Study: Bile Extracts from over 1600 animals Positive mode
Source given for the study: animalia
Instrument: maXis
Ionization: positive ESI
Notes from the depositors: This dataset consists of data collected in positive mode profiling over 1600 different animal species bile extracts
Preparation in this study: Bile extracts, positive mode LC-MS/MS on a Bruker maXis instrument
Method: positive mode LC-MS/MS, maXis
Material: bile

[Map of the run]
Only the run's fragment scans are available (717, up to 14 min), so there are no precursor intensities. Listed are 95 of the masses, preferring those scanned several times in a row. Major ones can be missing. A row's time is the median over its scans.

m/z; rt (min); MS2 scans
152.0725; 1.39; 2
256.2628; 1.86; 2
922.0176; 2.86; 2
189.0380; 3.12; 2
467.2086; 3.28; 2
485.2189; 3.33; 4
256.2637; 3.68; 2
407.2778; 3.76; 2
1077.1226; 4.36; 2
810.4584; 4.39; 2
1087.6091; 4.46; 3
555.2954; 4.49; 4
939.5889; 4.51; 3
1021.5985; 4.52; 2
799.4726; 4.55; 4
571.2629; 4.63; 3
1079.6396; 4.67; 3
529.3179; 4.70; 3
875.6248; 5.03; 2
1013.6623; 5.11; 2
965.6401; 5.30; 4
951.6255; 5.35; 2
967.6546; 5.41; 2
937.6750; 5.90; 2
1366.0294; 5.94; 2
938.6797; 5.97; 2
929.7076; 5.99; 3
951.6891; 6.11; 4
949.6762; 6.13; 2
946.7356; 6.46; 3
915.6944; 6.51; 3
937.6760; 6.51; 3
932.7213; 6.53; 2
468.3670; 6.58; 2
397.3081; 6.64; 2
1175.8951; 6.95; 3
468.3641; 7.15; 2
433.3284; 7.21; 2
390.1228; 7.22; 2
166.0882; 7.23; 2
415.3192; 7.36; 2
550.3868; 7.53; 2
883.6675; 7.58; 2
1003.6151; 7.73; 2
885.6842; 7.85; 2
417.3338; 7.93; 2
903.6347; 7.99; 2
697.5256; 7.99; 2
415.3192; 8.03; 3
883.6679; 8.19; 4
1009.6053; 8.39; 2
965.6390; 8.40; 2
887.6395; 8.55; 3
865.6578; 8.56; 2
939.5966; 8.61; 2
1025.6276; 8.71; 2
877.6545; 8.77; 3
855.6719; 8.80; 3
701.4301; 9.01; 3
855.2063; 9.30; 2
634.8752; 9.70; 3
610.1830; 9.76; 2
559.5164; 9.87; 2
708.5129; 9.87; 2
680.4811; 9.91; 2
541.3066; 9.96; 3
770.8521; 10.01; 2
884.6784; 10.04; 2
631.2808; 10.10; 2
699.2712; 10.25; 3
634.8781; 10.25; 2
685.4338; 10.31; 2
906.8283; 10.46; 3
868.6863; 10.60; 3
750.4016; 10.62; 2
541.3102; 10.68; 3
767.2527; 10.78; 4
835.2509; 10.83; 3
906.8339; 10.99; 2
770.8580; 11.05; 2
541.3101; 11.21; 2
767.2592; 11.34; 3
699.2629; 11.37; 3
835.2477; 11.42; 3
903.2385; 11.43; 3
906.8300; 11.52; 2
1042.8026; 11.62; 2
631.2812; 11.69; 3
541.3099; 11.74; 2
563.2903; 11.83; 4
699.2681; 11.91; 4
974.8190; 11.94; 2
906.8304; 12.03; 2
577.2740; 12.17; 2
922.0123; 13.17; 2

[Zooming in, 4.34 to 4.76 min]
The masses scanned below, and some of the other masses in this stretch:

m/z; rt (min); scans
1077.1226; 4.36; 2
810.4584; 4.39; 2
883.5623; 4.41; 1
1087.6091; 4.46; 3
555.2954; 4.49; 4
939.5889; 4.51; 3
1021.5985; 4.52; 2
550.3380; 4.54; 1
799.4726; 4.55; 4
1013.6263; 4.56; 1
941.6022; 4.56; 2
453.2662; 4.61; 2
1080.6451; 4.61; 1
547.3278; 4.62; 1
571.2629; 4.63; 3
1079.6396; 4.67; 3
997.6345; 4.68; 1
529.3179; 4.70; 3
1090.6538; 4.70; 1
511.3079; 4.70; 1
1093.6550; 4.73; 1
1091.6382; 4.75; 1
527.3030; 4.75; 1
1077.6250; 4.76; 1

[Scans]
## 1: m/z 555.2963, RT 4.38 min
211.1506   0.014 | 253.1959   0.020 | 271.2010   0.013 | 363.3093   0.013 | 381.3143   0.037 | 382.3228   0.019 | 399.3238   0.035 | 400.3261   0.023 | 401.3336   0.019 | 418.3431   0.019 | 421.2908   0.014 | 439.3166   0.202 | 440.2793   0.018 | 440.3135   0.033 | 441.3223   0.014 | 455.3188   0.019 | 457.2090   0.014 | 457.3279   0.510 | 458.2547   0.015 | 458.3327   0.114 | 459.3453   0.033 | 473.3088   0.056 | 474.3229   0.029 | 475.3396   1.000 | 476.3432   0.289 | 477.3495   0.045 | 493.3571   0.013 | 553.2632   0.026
Composition C27H48NaO8S+; not identified further. Class: Steroids and steroid derivatives.
Peak assignments: 457.3279: C27H46NaO4+ (H2O4S lost); 475.3396: C27H48NaO5+ (SO3 lost)

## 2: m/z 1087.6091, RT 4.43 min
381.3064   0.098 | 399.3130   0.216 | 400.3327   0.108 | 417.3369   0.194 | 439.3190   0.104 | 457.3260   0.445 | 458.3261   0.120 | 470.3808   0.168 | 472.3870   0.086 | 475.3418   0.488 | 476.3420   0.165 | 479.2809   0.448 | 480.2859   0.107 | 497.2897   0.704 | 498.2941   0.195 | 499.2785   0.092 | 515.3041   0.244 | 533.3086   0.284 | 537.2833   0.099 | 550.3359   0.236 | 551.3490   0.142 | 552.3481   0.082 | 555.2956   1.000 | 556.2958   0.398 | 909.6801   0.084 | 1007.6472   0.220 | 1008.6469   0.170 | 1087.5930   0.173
Composition C54H96NaO16S2+; not identified further.
Peak assignments: 457.3260: C27H46NaO4+; 1007.6472: C54H96NaO13S+ (SO3 lost)

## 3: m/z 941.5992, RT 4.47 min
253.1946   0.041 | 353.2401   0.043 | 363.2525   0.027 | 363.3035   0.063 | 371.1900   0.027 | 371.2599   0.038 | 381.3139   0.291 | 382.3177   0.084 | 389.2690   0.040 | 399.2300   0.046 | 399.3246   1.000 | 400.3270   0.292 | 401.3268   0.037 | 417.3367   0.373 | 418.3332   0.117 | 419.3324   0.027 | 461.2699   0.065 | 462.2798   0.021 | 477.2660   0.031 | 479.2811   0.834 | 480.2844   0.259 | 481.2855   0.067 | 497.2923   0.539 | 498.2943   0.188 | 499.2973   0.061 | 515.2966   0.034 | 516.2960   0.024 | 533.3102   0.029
Ion formula probably C51H86N2NaO12+. This ion alone may not settle the call.
Peak assignments: 353.2401: C17H34N2NaO4+

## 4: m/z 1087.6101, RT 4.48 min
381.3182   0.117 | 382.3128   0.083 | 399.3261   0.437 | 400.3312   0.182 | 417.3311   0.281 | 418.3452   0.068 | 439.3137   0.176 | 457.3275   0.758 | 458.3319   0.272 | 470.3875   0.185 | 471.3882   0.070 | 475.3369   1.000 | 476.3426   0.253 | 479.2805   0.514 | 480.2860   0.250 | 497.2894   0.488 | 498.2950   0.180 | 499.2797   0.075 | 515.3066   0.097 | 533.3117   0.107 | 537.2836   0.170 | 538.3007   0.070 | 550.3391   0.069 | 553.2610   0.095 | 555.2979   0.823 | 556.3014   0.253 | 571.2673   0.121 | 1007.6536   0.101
Composition C54H96NaO16S2+; not identified further.
Peak assignments: 439.3137: C22H47O6S+; 457.3275: C27H46NaO4+; 1007.6536: C54H96NaO13S+ (SO3 lost)

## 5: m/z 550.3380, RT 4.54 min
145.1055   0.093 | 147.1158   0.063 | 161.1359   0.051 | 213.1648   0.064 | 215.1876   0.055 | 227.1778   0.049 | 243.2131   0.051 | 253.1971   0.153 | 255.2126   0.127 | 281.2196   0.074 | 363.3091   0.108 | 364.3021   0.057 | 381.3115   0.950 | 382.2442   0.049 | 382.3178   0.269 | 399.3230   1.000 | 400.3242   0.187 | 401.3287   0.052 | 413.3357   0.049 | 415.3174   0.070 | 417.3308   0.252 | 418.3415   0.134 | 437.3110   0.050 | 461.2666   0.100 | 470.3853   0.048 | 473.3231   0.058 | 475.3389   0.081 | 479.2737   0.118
Composition C27H52NO8S+; not identified further.

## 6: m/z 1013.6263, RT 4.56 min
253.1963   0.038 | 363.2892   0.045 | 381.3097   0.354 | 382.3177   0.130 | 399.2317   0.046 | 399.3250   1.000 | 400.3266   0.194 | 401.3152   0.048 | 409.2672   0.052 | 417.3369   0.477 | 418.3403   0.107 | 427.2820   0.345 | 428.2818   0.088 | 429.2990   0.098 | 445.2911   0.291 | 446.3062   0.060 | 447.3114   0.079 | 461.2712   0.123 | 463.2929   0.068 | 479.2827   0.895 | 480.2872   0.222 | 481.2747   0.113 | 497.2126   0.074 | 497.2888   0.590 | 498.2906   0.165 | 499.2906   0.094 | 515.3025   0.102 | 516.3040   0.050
[2M+Na]+ of C27H45NO7; a weak lead is Ser-CA, CC(CCC(=O)NC(CO)C(=O)O)C1CCC2C3C(O)CC4CC(O)CCC4(C)C3CC(O)C12C or something close to it. This ion alone may not settle the call.

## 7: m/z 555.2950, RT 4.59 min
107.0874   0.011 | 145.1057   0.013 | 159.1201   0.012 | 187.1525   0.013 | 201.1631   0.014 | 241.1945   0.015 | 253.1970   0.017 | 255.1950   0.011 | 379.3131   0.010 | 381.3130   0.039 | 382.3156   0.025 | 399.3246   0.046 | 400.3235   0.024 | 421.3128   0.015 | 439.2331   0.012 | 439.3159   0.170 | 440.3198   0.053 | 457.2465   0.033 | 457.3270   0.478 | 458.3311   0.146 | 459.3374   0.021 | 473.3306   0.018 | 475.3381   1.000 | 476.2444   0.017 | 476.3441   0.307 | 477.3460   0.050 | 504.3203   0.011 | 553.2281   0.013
Composition C27H48NaO8S+; not identified further. Class: Steroids and steroid derivatives.
Peak assignments: 399.3246: C25H44NaO2+; 457.3270: C27H46NaO4+ (H2O4S lost); 475.3381: C27H48NaO5+ (SO3 lost)

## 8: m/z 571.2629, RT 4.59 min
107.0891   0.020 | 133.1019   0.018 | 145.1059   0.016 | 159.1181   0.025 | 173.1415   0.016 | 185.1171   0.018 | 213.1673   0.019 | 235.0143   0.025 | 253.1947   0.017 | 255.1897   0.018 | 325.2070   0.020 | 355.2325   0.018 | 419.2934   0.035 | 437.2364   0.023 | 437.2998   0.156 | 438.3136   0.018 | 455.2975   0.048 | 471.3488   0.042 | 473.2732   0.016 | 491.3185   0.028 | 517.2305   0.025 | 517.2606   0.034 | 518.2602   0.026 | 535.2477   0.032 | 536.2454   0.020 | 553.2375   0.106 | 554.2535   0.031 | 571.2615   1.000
Neutral losses: 2 H2O to 535.2477, 3 H2O to 517.2305. By mass alone: 159.1181 C12H15+, 133.1019 C10H13+.

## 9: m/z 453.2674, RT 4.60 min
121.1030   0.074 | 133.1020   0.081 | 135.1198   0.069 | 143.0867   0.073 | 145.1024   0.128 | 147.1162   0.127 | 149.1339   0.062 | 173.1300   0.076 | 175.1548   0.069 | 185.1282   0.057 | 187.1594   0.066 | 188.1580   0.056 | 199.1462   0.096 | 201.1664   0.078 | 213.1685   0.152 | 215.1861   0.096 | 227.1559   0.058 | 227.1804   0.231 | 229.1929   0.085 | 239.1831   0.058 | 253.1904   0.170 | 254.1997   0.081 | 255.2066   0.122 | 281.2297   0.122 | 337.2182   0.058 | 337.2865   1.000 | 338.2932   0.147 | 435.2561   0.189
By mass alone: 149.1339 C11H17+, 145.1024 C11H13+, 143.0867 C11H11+, 133.1020 C10H13+, 121.1030 C9H13+.

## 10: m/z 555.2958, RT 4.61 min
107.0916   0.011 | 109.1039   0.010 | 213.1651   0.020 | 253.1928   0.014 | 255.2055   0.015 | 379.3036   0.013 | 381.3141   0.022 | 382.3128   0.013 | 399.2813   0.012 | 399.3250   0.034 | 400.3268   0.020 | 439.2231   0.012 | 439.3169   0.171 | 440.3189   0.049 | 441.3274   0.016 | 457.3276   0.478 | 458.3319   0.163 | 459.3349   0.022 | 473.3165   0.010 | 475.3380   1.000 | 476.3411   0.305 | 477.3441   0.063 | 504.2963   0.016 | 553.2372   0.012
Composition C27H48NaO8S+; not identified further. Class: Steroids and steroid derivatives.
Peak assignments: 457.3276: C27H46NaO4+ (H2O4S lost); 475.3380: C27H48NaO5+ (SO3 lost)

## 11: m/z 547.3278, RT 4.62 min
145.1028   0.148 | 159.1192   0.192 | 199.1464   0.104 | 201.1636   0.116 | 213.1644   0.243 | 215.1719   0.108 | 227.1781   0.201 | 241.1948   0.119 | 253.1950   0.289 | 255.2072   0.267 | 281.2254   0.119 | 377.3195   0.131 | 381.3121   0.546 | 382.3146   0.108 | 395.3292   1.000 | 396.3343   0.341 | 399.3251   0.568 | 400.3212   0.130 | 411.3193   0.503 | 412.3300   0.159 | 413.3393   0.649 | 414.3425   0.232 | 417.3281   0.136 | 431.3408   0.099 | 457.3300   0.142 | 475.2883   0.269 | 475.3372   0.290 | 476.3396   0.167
Composition C28H51O8S+; not identified further. Some main peaks are unassigned, so the spectrum may be mixed.

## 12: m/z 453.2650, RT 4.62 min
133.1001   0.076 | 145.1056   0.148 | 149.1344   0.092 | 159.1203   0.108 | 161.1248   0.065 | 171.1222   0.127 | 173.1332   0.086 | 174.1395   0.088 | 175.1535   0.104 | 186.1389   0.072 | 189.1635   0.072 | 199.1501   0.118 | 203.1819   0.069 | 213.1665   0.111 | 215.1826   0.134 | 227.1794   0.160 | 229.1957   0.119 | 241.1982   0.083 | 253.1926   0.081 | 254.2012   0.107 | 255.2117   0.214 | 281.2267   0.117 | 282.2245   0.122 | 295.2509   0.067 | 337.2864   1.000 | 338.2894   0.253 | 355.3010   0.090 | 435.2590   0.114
Likely formula C25H44O7S ([M+H-2H2O]+, ion C25H41O5S+). Class: Steroids and steroid derivatives.
Peak assignments: 133.1001: C10H13+; 145.1056: C8H17S+; 149.1344: C11H17+; 159.1203: C9H19S+; 171.1222: C10H19S+; 173.1332: C13H17+; 175.1535: C10H23S+; 189.1635: C14H21+; 199.1501: C15H19+; 215.1826: C13H27S+; 227.1794: C17H23+; 229.1957: C17H25+; 255.2117: C19H27+; 281.2267: C21H29+; 355.3010: C25H39O+ (H2O4S lost); 435.2590: C25H39O4S+ (H2O lost)
Possible structures for C25H44O7S [M+H-2H2O]+ (probability): CC(CCC(C)C1CCC2C3C(O)CC4CC(O)CCC4(C)C3CC(O)C12C)OS(=O)(=O)O (in silico): 0.16; none of these: 0.84

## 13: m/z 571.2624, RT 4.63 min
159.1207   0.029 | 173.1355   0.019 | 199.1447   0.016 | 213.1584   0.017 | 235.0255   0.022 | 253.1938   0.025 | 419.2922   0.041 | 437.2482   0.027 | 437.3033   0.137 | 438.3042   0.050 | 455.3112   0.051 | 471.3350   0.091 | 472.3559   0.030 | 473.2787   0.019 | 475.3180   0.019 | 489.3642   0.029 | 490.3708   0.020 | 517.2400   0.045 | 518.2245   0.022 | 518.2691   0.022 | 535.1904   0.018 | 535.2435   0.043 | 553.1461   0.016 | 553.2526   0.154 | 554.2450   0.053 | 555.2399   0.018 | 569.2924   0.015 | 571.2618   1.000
Neutral losses: H2O to 553.2526, 2 H2O to 535.2435.

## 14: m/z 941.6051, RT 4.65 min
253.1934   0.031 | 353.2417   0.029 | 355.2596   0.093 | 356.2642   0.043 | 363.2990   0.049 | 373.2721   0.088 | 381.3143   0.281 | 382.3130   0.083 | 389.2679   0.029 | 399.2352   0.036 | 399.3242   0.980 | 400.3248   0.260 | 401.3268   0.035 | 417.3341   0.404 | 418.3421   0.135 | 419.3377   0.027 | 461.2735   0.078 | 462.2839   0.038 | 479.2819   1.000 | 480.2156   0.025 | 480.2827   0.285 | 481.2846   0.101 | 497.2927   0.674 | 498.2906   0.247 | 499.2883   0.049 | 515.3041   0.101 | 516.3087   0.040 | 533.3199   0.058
Ion formula probably C51H86N2NaO12+. This ion alone may not settle the call.

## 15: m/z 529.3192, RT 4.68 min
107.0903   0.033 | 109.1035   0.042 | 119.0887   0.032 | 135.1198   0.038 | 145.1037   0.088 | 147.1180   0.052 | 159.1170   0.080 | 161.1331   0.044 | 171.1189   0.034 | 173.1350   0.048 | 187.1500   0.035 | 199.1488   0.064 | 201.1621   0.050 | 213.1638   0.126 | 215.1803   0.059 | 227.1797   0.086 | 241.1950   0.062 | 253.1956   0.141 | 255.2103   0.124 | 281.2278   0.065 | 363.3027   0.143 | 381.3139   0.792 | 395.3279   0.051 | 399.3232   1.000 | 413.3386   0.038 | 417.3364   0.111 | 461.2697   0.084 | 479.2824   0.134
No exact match. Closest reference: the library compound, CC(CCCC(C)(O)COS(=O)(=O)O)C1CCC2C3C(O)CC4CC(O)CCC4(C)C3CC(O)C12C ([M+H-H2O]+ 515.3037), shifted by +14.0157 (+CH2). Ion formula C28H49O7S+. Reads as one more CH2 (methylated form or homolog). The formula is firmer than the structure.
Peak assignments: 119.0887: C6H15S+; 145.1037: C8H17S+; 147.1180: C11H15+; 159.1170: C12H15+; 161.1331: C12H17+; 171.1189: C13H15+; 187.1500: C14H19+; 199.1488: C15H19+; 213.1638: C16H21+; 215.1803: C16H23+; 227.1797: C17H23+; 241.1950: C18H25+; 253.1956: C19H25+; 255.2103: C19H27+; 281.2278: C21H29+; 363.3027: C27H39+; 381.3139: C27H41O+; 399.3232: C27H43O2+; 417.3364: C27H45O3+; 461.2697: C27H41O4S+; 479.2824: C27H43O5S+

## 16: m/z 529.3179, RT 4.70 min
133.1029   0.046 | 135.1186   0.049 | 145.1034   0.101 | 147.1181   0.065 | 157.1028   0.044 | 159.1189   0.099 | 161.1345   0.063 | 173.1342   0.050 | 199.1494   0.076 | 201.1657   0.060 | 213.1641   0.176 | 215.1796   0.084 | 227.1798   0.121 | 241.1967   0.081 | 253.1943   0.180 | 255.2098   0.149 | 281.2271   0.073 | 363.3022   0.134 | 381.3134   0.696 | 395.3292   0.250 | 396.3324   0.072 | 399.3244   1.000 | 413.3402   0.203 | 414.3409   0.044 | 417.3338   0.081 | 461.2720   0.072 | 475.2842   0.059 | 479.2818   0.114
Level 3: related to the [M+H-H2O]+ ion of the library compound, CC(CCCC(C)(O)COS(=O)(=O)O)C1CCC2C3C(O)CC4CC(O)CCC4(C)C3CC(O)C12C, with +CH2 (+14.0157 Da). That gives C28H49O7S+. Most simply one more CH2 (methylated form or homolog), position undetermined. The link is tentative.
Peak assignments: 133.1029: C10H13+; 135.1186: C10H15+; 145.1034: C11H13+; 147.1181: C11H15+; 157.1028: C12H13+; 159.1189: C12H15+; 161.1345: C12H17+; 173.1342: C13H17+; 199.1494: C15H19+; 201.1657: C15H21+; 213.1641: C16H21+; 215.1796: C16H23+; 227.1798: C17H23+; 241.1967: C18H25+; 253.1943: C19H25+; 255.2098: C19H27+; 281.2271: C21H29+; 381.3134: C27H41O+; 399.3244: C27H43O2+; 417.3338: C27H45O3+; 461.2720: C27H41O4S+; 479.2818: C27H43O5S+

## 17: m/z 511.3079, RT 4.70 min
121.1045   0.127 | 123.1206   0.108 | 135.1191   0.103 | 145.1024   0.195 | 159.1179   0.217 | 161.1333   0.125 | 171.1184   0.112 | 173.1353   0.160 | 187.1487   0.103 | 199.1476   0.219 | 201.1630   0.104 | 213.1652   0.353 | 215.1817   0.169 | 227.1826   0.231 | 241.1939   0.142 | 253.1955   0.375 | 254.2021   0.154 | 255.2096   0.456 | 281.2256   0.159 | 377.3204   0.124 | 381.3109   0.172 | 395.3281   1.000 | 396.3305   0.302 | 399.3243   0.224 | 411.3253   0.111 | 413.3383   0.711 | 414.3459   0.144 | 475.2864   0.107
Likely formula C28H50O8S ([M+H-2H2O]+, ion C28H47O6S+). Class: Steroids and steroid derivatives.
Peak assignments: 145.1024: C11H13+; 159.1179: C12H15+; 161.1333: C12H17+; 171.1184: C13H15+; 173.1353: C10H21S+; 187.1487: C14H19+; 199.1476: C15H19+; 201.1630: C15H21+; 213.1652: C16H21+; 241.1939: C18H25+; 253.1955: C19H25+; 255.2096: C19H27+; 281.2256: C21H29+; 399.3243: C27H43O2+; 411.3253: C28H43O2+; 475.2864: C28H43O4S+ (2 H2O lost)

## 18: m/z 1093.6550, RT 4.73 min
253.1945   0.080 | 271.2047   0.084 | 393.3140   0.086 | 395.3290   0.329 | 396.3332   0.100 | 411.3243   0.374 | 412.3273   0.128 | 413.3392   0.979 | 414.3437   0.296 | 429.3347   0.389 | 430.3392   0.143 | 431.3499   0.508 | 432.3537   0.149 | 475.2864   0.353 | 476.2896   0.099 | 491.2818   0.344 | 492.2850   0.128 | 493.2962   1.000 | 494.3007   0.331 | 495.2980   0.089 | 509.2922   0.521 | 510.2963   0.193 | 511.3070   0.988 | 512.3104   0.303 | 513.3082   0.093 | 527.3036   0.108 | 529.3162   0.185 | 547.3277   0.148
Elutes with scan 17, and together they fit one molecule, C28H50O8S, as [M+H-2H2O]+ there and [2M+H]+ here. That would make the ion C56H101O16S2+.
Peak assignments: 253.1945: C19H25+; 271.2047: C19H27O+; 393.3140: C28H41O+; 395.3290: C28H43O+; 411.3243: C28H43O2+; 413.3392: C28H45O2+; 429.3347: C28H45O3+; 431.3499: C28H47O3+

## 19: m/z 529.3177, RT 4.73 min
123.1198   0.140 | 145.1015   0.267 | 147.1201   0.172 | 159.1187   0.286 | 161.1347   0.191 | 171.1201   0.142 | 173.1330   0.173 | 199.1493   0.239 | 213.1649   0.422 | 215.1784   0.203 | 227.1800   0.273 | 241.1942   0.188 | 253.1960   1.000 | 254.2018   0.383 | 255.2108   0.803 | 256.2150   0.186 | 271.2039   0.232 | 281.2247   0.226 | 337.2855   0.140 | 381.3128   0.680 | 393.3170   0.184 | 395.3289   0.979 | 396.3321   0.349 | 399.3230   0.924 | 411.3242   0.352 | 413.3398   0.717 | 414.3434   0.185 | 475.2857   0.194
Elutes with scan 17, and the two masses fit one molecule, C28H50O8S, as [M+H-2H2O]+ there and [M+H-H2O]+ here. The ion is then C28H49O7S+.
Peak assignments: 145.1015: C11H13+; 147.1201: C8H19S+; 159.1187: C12H15+; 161.1347: C12H17+; 171.1201: C10H19S+; 173.1330: C13H17+; 199.1493: C15H19+; 213.1649: C16H21+; 215.1784: C16H23+; 227.1800: C17H23+; 241.1942: C18H25+; 253.1960: C19H25+; 255.2108: C19H27+; 271.2039: C19H27O+; 281.2247: C21H29+; 381.3128: C27H41O+; 393.3170: C25H45OS+; 475.2857: C28H43O4S+ (3 H2O lost)

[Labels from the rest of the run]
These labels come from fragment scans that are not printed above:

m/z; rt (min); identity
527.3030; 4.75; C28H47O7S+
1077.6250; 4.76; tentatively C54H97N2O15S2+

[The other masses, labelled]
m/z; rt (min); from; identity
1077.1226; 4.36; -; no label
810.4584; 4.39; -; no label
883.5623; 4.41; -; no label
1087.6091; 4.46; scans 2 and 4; C54H96NaO16S2+
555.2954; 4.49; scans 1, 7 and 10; C27H48NaO8S+
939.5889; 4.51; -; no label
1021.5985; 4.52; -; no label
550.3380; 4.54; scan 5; probably C27H52NO8S+
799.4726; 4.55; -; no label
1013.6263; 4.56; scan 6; tentatively Ser-CA or an isomer, C27H45NO7 [2M+Na]+
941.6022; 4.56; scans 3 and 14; tentatively C51H86N2NaO12+
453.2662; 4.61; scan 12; probably C25H44O7S [M+H-2H2O]+
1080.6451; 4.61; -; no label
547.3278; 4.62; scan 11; probably C28H51O8S+ (the spectrum may be mixed)
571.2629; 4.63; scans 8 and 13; no label
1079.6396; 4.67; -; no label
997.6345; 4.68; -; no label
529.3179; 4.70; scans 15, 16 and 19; C28H49O7S+
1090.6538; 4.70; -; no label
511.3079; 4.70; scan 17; probably C28H50O8S [M+H-2H2O]+
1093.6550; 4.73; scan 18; tentatively C56H101O16S2+
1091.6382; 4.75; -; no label